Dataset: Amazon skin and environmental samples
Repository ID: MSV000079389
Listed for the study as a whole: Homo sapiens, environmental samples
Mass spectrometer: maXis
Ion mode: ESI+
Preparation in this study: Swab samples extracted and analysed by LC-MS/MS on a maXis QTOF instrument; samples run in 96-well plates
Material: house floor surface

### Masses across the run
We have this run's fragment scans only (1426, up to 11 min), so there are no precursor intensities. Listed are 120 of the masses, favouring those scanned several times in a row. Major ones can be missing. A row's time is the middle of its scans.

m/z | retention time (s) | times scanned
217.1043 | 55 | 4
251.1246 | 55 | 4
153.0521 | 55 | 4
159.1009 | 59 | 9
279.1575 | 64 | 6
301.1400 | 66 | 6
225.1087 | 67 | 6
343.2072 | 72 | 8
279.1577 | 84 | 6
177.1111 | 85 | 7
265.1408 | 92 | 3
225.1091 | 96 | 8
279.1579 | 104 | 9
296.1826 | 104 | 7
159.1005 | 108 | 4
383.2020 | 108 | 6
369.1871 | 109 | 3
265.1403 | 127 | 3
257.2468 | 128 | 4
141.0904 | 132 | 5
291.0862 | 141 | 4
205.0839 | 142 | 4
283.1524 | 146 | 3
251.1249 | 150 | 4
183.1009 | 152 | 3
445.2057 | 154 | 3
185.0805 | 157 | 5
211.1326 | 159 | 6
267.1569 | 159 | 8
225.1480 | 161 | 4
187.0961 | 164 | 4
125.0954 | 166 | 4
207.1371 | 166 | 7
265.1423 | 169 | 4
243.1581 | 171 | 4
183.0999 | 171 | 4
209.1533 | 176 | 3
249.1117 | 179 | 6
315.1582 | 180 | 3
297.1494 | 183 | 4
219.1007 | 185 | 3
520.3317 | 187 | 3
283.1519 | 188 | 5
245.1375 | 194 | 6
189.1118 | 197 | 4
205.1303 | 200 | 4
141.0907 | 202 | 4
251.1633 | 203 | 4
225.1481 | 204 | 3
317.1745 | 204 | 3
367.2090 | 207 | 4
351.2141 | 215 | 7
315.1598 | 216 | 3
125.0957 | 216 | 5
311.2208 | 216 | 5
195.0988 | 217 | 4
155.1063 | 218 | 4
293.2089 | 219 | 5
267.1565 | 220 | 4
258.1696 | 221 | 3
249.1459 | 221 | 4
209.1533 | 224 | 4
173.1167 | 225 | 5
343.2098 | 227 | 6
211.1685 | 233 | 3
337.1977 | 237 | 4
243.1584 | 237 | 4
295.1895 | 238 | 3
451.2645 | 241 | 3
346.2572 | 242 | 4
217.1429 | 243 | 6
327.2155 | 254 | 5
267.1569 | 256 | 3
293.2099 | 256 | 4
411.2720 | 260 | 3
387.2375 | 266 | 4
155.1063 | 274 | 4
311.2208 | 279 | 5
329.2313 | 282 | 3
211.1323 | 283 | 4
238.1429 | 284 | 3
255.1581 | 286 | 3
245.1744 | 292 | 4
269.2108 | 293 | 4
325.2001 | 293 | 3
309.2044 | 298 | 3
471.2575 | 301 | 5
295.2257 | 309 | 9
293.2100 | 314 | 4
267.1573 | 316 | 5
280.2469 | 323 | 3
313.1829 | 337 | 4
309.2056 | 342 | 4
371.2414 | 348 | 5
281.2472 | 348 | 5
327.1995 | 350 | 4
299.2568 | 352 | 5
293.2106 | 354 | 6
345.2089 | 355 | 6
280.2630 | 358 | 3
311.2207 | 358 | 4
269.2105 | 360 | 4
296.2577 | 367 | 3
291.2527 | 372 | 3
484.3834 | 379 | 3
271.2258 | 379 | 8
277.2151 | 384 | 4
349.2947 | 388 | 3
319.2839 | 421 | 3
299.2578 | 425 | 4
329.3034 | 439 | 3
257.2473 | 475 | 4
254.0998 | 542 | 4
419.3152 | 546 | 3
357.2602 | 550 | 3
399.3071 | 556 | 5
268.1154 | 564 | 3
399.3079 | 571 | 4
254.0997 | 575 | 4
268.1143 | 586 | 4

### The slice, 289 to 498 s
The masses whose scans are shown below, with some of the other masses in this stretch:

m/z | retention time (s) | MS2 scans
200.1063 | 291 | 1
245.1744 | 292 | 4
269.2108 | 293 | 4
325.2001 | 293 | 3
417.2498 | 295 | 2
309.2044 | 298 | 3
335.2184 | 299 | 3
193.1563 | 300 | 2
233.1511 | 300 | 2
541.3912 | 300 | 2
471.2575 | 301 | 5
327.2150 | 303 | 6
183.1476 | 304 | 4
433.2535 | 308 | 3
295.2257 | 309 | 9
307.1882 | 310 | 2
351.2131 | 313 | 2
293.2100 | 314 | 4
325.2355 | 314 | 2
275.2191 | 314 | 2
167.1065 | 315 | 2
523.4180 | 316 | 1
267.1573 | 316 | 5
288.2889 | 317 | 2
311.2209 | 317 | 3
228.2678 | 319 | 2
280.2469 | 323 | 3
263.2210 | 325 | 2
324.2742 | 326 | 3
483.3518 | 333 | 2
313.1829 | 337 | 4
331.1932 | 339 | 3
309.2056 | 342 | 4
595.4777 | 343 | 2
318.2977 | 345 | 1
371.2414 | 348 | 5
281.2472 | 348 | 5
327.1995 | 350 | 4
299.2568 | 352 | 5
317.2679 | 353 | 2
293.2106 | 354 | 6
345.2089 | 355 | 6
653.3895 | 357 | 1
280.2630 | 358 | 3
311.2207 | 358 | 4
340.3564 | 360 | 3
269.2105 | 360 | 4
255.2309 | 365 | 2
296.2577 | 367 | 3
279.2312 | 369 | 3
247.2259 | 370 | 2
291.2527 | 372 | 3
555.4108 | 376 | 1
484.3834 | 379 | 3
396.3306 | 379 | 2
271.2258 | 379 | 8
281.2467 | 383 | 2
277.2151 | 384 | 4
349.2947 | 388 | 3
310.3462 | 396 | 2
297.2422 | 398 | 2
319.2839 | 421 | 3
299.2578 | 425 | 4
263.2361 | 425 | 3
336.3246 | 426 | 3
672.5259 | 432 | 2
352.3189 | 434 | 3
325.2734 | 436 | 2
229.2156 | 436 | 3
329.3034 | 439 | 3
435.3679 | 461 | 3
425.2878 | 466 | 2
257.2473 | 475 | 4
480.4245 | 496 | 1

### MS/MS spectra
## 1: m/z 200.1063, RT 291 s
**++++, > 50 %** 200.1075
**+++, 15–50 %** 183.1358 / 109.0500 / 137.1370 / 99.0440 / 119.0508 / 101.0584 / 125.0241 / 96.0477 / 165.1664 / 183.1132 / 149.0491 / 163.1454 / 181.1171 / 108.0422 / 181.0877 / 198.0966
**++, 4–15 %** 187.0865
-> Best ion formula, uncertain: C13H14NO+. This scan alone may not settle the call. Much of the strong signal is not assigned to this ion.

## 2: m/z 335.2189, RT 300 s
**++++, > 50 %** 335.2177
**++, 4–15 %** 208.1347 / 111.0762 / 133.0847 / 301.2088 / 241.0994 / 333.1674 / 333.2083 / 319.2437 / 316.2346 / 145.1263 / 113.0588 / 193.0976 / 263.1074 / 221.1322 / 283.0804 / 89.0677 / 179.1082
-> Best ion formula, uncertain: C18H32NaO4+. This scan alone may not settle the call.

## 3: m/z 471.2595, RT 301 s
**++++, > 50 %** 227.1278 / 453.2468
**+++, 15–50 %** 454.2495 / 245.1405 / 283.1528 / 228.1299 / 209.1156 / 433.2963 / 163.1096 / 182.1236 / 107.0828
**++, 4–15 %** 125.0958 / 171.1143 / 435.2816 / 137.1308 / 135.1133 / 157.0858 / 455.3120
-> Best ion formula, uncertain: C24H39O9+.

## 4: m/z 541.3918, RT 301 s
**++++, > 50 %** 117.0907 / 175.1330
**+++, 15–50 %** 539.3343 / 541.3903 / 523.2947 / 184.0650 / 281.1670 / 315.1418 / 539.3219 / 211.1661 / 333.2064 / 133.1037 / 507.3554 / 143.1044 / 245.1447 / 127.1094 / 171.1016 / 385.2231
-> Best ion formula, uncertain: C27H57O10+. This scan alone may not settle the call. Much of the strong signal is not assigned to this ion.

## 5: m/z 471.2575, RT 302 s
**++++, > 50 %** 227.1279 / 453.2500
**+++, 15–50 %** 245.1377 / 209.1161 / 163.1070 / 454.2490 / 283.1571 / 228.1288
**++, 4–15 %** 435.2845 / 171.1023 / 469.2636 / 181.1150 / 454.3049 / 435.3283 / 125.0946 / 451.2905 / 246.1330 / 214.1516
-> Small ions: 171.1023 C9H15O3+, 163.1070 C6H15N2O3+.

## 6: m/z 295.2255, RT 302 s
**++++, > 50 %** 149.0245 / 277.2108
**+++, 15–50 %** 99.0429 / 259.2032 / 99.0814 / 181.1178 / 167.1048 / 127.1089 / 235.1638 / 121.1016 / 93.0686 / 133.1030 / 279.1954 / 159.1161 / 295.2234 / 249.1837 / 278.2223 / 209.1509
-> Composition C18H31O3+; not identified further. This scan alone may not settle the call.

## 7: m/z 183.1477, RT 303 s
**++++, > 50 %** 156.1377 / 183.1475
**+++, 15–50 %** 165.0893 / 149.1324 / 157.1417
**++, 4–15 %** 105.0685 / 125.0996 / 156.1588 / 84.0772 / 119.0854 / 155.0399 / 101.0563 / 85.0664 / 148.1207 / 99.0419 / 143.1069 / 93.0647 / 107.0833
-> Mass differences fit HCN to 156.1377.

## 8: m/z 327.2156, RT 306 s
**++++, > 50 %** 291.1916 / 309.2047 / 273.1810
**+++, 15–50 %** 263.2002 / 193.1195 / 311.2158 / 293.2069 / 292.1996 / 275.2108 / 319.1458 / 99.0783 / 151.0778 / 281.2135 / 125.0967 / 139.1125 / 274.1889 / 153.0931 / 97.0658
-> Best ion formula, uncertain: C18H31O5+. This scan alone may not settle the call. Much of the strong signal is not assigned to this ion.

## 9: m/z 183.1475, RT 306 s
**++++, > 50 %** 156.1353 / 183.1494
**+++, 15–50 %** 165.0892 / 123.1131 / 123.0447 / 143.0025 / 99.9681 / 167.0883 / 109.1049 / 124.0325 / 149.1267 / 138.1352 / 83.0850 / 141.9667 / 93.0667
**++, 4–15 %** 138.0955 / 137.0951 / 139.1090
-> Mass differences fit HCN to 156.1353. Small ions: 83.0850 C6H11+.

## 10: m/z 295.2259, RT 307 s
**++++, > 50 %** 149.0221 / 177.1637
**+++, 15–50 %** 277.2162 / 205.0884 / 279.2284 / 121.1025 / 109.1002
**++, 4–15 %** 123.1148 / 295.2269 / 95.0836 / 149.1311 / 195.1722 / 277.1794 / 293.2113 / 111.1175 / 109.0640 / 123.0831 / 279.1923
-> Best ion formula, uncertain: C18H31O3+.

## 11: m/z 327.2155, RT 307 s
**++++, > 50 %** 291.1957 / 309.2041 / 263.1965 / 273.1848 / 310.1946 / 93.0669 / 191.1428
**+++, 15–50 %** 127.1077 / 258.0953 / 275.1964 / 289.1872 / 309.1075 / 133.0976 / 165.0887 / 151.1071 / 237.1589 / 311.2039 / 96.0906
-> Composition C18H31O5+; not identified further. This scan alone may not settle the call. Much of the strong signal is not assigned to this ion.

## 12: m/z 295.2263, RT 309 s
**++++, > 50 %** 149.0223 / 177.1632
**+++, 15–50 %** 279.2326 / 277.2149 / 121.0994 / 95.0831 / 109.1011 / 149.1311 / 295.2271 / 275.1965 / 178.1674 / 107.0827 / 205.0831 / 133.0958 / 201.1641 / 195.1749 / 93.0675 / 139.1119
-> Composition C18H31O3+; not identified further.

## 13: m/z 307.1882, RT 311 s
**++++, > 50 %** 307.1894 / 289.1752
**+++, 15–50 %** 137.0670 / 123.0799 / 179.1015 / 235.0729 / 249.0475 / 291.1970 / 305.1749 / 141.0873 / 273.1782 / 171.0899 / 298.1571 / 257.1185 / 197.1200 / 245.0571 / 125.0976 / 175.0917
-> Best ion formula, uncertain: C16H28NaO4+. This ion alone may not settle the call. Much of the strong signal is not assigned to this ion.

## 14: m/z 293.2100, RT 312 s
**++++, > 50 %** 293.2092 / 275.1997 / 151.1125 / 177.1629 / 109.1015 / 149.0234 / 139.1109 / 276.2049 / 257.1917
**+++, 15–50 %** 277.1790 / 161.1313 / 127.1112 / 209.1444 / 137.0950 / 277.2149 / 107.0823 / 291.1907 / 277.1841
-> Composition C18H29O3+; not identified further. This scan alone may not settle the call.

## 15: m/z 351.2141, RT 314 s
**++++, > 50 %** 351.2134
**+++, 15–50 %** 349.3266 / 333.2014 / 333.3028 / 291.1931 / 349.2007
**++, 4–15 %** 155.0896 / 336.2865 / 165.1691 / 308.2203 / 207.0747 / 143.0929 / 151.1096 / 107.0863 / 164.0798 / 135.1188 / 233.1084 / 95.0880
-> Best ion formula, uncertain: C18H32NaO5+. This ion alone may not settle the call.

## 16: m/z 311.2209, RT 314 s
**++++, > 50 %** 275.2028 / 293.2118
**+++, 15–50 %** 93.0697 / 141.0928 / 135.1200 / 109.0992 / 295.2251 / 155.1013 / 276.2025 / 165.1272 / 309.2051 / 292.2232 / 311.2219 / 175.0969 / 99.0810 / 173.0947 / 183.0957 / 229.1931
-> Best ion formula, uncertain: C18H31O4+.

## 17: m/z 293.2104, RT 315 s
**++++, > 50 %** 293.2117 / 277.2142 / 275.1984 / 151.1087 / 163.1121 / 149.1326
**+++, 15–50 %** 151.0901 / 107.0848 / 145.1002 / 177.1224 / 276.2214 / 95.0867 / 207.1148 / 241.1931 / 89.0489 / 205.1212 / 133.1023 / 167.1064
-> Composition C18H29O3+; not identified further. This scan alone may not settle the call.

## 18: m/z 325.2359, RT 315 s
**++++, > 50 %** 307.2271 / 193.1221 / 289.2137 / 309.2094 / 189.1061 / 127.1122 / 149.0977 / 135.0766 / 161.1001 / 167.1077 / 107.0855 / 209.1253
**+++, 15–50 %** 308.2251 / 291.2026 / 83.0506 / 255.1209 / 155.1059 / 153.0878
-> Best ion formula, uncertain: C19H33O4+. This scan alone may not settle the call. Much of the strong signal is not assigned to this ion.

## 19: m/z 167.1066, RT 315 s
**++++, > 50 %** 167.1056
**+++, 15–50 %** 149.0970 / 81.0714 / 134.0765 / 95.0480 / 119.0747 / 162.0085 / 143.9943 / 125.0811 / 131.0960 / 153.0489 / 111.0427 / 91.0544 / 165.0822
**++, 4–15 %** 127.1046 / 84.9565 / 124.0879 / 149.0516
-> C10H15O2+; most likely C10H14O2 as [M+H]+. No structure assigned.

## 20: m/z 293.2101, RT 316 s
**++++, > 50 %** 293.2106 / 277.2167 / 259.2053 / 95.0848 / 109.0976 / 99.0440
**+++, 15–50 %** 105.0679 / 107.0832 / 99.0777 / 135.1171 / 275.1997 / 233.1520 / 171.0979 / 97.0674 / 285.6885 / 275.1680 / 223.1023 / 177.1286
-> Composition C18H29O3+; not identified further. This scan alone may not settle the call.

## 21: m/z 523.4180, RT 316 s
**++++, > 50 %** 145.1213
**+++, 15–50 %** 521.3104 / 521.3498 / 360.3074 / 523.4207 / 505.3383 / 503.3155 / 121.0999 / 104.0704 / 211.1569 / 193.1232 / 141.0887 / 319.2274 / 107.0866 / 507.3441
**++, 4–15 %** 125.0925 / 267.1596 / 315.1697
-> Small ions: 104.0704 C4H10NO2+.

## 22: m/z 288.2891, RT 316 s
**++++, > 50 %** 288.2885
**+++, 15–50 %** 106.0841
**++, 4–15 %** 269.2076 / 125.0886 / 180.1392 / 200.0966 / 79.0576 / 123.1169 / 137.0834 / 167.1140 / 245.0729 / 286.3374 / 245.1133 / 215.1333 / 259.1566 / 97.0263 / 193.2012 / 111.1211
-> Best ion formula, uncertain: C17H38NO2+. This scan alone may not settle the call.

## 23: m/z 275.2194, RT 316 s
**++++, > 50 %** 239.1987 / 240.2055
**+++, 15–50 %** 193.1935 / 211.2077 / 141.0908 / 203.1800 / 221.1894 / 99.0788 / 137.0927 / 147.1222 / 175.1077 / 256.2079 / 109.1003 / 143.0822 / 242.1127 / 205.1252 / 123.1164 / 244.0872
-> Mass differences fit 2 H2O to 239.1987.

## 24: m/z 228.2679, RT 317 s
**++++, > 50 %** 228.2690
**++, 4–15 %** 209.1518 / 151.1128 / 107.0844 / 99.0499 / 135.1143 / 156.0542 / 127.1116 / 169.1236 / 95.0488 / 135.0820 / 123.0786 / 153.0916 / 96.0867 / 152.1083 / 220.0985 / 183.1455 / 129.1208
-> Best ion formula, uncertain: C15H34N+. This scan alone may not settle the call.

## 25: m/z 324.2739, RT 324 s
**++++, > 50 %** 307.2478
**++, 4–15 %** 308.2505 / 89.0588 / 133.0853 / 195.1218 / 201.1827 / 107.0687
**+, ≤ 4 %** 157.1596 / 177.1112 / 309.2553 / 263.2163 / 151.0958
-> C16H38NO5+; most likely C16H34O5 as [M+NH4]+. No structure assigned. Estimated probability 0.98. Likely class: Organooxygen compounds.
Chance of each structure for C16H34O5 [M+NH4]+: CCCCCCCCOCCOCCOCCOCCO (47%); 2-[2-[2-[2-(6-methylheptoxy)ethoxy]ethoxy]ethoxy]ethanol, CC(C)CCCCCOCCOCCOCCOCCO (11%); 2-[2-[2-[2-(5-methylheptoxy)ethoxy]ethoxy]ethoxy]ethanol, CCC(C)CCCCOCCOCCOCCOCCO (9%); 2-[2-[2-[2-(3-methylheptoxy)ethoxy]ethoxy]ethoxy]ethanol, CCCCC(C)CCOCCOCCOCCOCCO (6%); not listed (27%)
Peak assignments: 307.2478 C16H35O5+ (loss of NH3); 195.1218 C8H19O5+; 133.0853 C6H13O3+; 89.0588 C4H9O2+

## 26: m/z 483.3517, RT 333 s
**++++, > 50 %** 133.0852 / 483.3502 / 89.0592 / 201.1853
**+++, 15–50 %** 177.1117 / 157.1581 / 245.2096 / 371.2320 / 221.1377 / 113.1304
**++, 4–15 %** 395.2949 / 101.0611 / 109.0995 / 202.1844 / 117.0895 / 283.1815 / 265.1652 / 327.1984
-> C24H51O9+; most likely C24H50O9 as [M+H]+. No structure assigned. Estimated probability 0.95.
Chance of each structure for C24H50O9 [M+H]+: CCCCCCCCOCCOCCOCCOCCOCCOCCOCCOCCO (27%); not listed (73%)
Peak assignments: 483.3502 C24H51O9+ precursor; 265.1652 C12H25O6+; 245.2096 C14H29O3+; 221.1377 C10H21O5+; 201.1853 C12H25O2+; 177.1117 C8H17O4+; 157.1581 C10H21O+; 133.0852 C6H13O3+; 89.0592 C4H9O2+

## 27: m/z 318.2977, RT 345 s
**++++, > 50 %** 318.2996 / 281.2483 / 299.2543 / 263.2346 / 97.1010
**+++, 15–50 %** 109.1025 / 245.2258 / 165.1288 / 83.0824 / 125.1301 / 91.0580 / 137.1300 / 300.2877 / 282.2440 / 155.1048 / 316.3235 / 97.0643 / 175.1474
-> Mass differences fit H2O to 300.2877. Small ions: 97.1010 C7H13+.

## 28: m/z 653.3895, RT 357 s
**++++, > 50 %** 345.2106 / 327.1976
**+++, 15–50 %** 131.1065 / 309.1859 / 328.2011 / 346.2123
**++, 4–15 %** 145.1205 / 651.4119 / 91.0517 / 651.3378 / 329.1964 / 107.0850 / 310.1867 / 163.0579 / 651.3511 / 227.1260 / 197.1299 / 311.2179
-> Composition C36H61O6S2+; not identified further. Estimated probability 0.95. Likely class: Benzene and substituted derivatives.
Peak assignments: 345.2106 C18H33O4S+; 309.1859 C21H25O2+; 163.0579 C10H11S+; 131.1065 C7H15O2+; 107.0850 C8H11+

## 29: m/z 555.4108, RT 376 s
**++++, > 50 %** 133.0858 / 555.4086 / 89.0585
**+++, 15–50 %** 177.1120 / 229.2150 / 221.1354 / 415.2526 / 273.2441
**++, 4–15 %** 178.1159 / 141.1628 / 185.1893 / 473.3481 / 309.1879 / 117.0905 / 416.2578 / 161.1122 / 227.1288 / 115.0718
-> C28H59O10+; most likely C28H58O10 as [M+H]+. No structure assigned. Estimated probability 0.94. Likely class: Organooxygen compounds.
Chance of each structure for C28H58O10 [M+H]+: CCCCCCCCCCOCCOCCOCCOCCOCCOCCOCCOCCOCCO (27%); not listed (73%)
Peak assignments: 555.4086 C28H59O10+ precursor; 473.3481 C26H49O7+; 415.2526 C18H39O10+; 273.2441 C16H33O3+; 229.2150 C14H29O2+; 227.1288 C12H19O4+; 185.1893 C12H25O+; 177.1120 C8H17O4+; 141.1628 C10H21+; 133.0858 C6H13O3+; 117.0905 C6H13O2+

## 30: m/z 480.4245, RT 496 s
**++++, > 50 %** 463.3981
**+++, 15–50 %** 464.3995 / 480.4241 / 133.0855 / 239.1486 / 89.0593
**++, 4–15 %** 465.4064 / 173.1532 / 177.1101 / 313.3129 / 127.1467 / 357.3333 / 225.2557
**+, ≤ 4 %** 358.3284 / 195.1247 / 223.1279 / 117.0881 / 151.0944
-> C26H58NO6+; most likely C26H54O6 as [M+NH4]+. No structure assigned. Estimated probability 0.94. Likely class: Organooxygen compounds.
Chance of each structure for C26H54O6 [M+NH4]+: 2-[2-[2-[2-(2-hexadecoxyethoxy)ethoxy]ethoxy]ethoxy]ethanol, CCCCCCCCCCCCCCCCOCCOCCOCCOCCOCCO (46%); not listed (54%)
Peak assignments: 480.4241 C26H58NO6+ precursor; 463.3981 C26H55O6+ (loss of NH3); 239.1486 C10H23O6+; 173.1532 C10H21O2+

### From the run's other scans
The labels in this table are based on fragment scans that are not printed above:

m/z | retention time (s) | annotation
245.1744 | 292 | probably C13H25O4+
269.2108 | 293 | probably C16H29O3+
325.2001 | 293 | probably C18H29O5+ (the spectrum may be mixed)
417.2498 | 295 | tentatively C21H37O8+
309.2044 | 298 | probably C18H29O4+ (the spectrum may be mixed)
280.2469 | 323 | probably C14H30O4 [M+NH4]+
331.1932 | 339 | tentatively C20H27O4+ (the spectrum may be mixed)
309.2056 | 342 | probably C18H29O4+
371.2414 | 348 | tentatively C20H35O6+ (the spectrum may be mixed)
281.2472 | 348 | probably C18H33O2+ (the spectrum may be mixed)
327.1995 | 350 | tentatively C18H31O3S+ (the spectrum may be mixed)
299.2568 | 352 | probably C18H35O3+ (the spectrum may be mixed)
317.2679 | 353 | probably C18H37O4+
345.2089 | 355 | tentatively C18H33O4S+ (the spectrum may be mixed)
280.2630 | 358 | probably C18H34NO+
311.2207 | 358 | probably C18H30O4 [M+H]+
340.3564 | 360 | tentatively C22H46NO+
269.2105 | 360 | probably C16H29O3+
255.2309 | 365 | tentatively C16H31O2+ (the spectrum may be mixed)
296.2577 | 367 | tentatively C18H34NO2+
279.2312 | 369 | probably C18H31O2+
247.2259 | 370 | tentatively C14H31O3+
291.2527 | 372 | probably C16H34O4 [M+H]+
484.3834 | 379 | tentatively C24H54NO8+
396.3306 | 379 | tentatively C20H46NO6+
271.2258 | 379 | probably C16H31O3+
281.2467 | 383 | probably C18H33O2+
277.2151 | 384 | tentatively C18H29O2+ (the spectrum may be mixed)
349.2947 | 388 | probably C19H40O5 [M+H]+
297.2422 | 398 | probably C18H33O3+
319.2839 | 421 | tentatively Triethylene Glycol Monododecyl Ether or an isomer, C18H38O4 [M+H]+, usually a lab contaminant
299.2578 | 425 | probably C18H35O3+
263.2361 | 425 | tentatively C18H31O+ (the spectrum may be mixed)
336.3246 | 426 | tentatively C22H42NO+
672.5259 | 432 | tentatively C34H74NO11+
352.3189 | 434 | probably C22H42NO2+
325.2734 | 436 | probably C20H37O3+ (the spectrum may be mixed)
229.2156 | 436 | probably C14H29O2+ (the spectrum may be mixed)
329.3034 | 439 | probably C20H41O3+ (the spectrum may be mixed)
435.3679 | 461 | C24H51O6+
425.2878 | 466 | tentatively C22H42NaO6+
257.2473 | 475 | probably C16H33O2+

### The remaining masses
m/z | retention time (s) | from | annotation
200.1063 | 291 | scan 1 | tentatively C13H14NO+ (the spectrum may be mixed)
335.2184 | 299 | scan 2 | tentatively C18H32NaO4+
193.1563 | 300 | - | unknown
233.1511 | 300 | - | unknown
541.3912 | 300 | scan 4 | tentatively C27H57O10+ (the spectrum may be mixed)
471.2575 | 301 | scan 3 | tentatively C24H39O9+
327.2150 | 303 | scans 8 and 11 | tentatively C18H31O5+ (the spectrum may be mixed)
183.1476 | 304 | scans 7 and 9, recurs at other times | unknown (perhaps background, or a peak's tail)
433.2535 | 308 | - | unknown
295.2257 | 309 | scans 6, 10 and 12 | probably C18H31O3+
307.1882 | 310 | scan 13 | tentatively C16H28NaO4+ (the spectrum may be mixed)
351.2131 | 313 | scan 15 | tentatively C18H32NaO5+
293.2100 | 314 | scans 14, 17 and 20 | probably C18H29O3+
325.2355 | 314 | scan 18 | tentatively C19H33O4+ (the spectrum may be mixed)
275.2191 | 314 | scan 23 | unknown
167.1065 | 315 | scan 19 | probably C10H14O2 [M+H]+
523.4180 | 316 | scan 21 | unknown
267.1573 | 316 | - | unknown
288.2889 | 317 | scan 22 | tentatively C17H38NO2+
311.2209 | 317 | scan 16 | tentatively C18H31O4+
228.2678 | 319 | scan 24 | tentatively C15H34N+
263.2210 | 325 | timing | probably [M+H]+ of the molecule that gives 280.2469 (C14H30O4)
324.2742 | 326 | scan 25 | probably C16H34O5 [M+NH4]+
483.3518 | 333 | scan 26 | probably C24H50O9 [M+H]+
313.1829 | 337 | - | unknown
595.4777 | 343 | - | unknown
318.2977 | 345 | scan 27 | unknown
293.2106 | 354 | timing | probably [M+H-H2O]+ of the molecule that gives 311.2207 (C18H30O4)
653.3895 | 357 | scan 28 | C36H61O6S2+
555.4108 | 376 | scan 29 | probably C28H58O10 [M+H]+
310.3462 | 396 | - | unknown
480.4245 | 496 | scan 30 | probably C26H54O6 [M+NH4]+

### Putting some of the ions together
- At 323 s, 2 masses probably come from one molecule, C14H30O4: 280.2469 [M+NH4]+ and 263.2210 [M+H]+.
- At 358 s, 2 masses probably come from one molecule, C18H30O4: 311.2207 [M+H]+ and 293.2106 [M+H-H2O]+.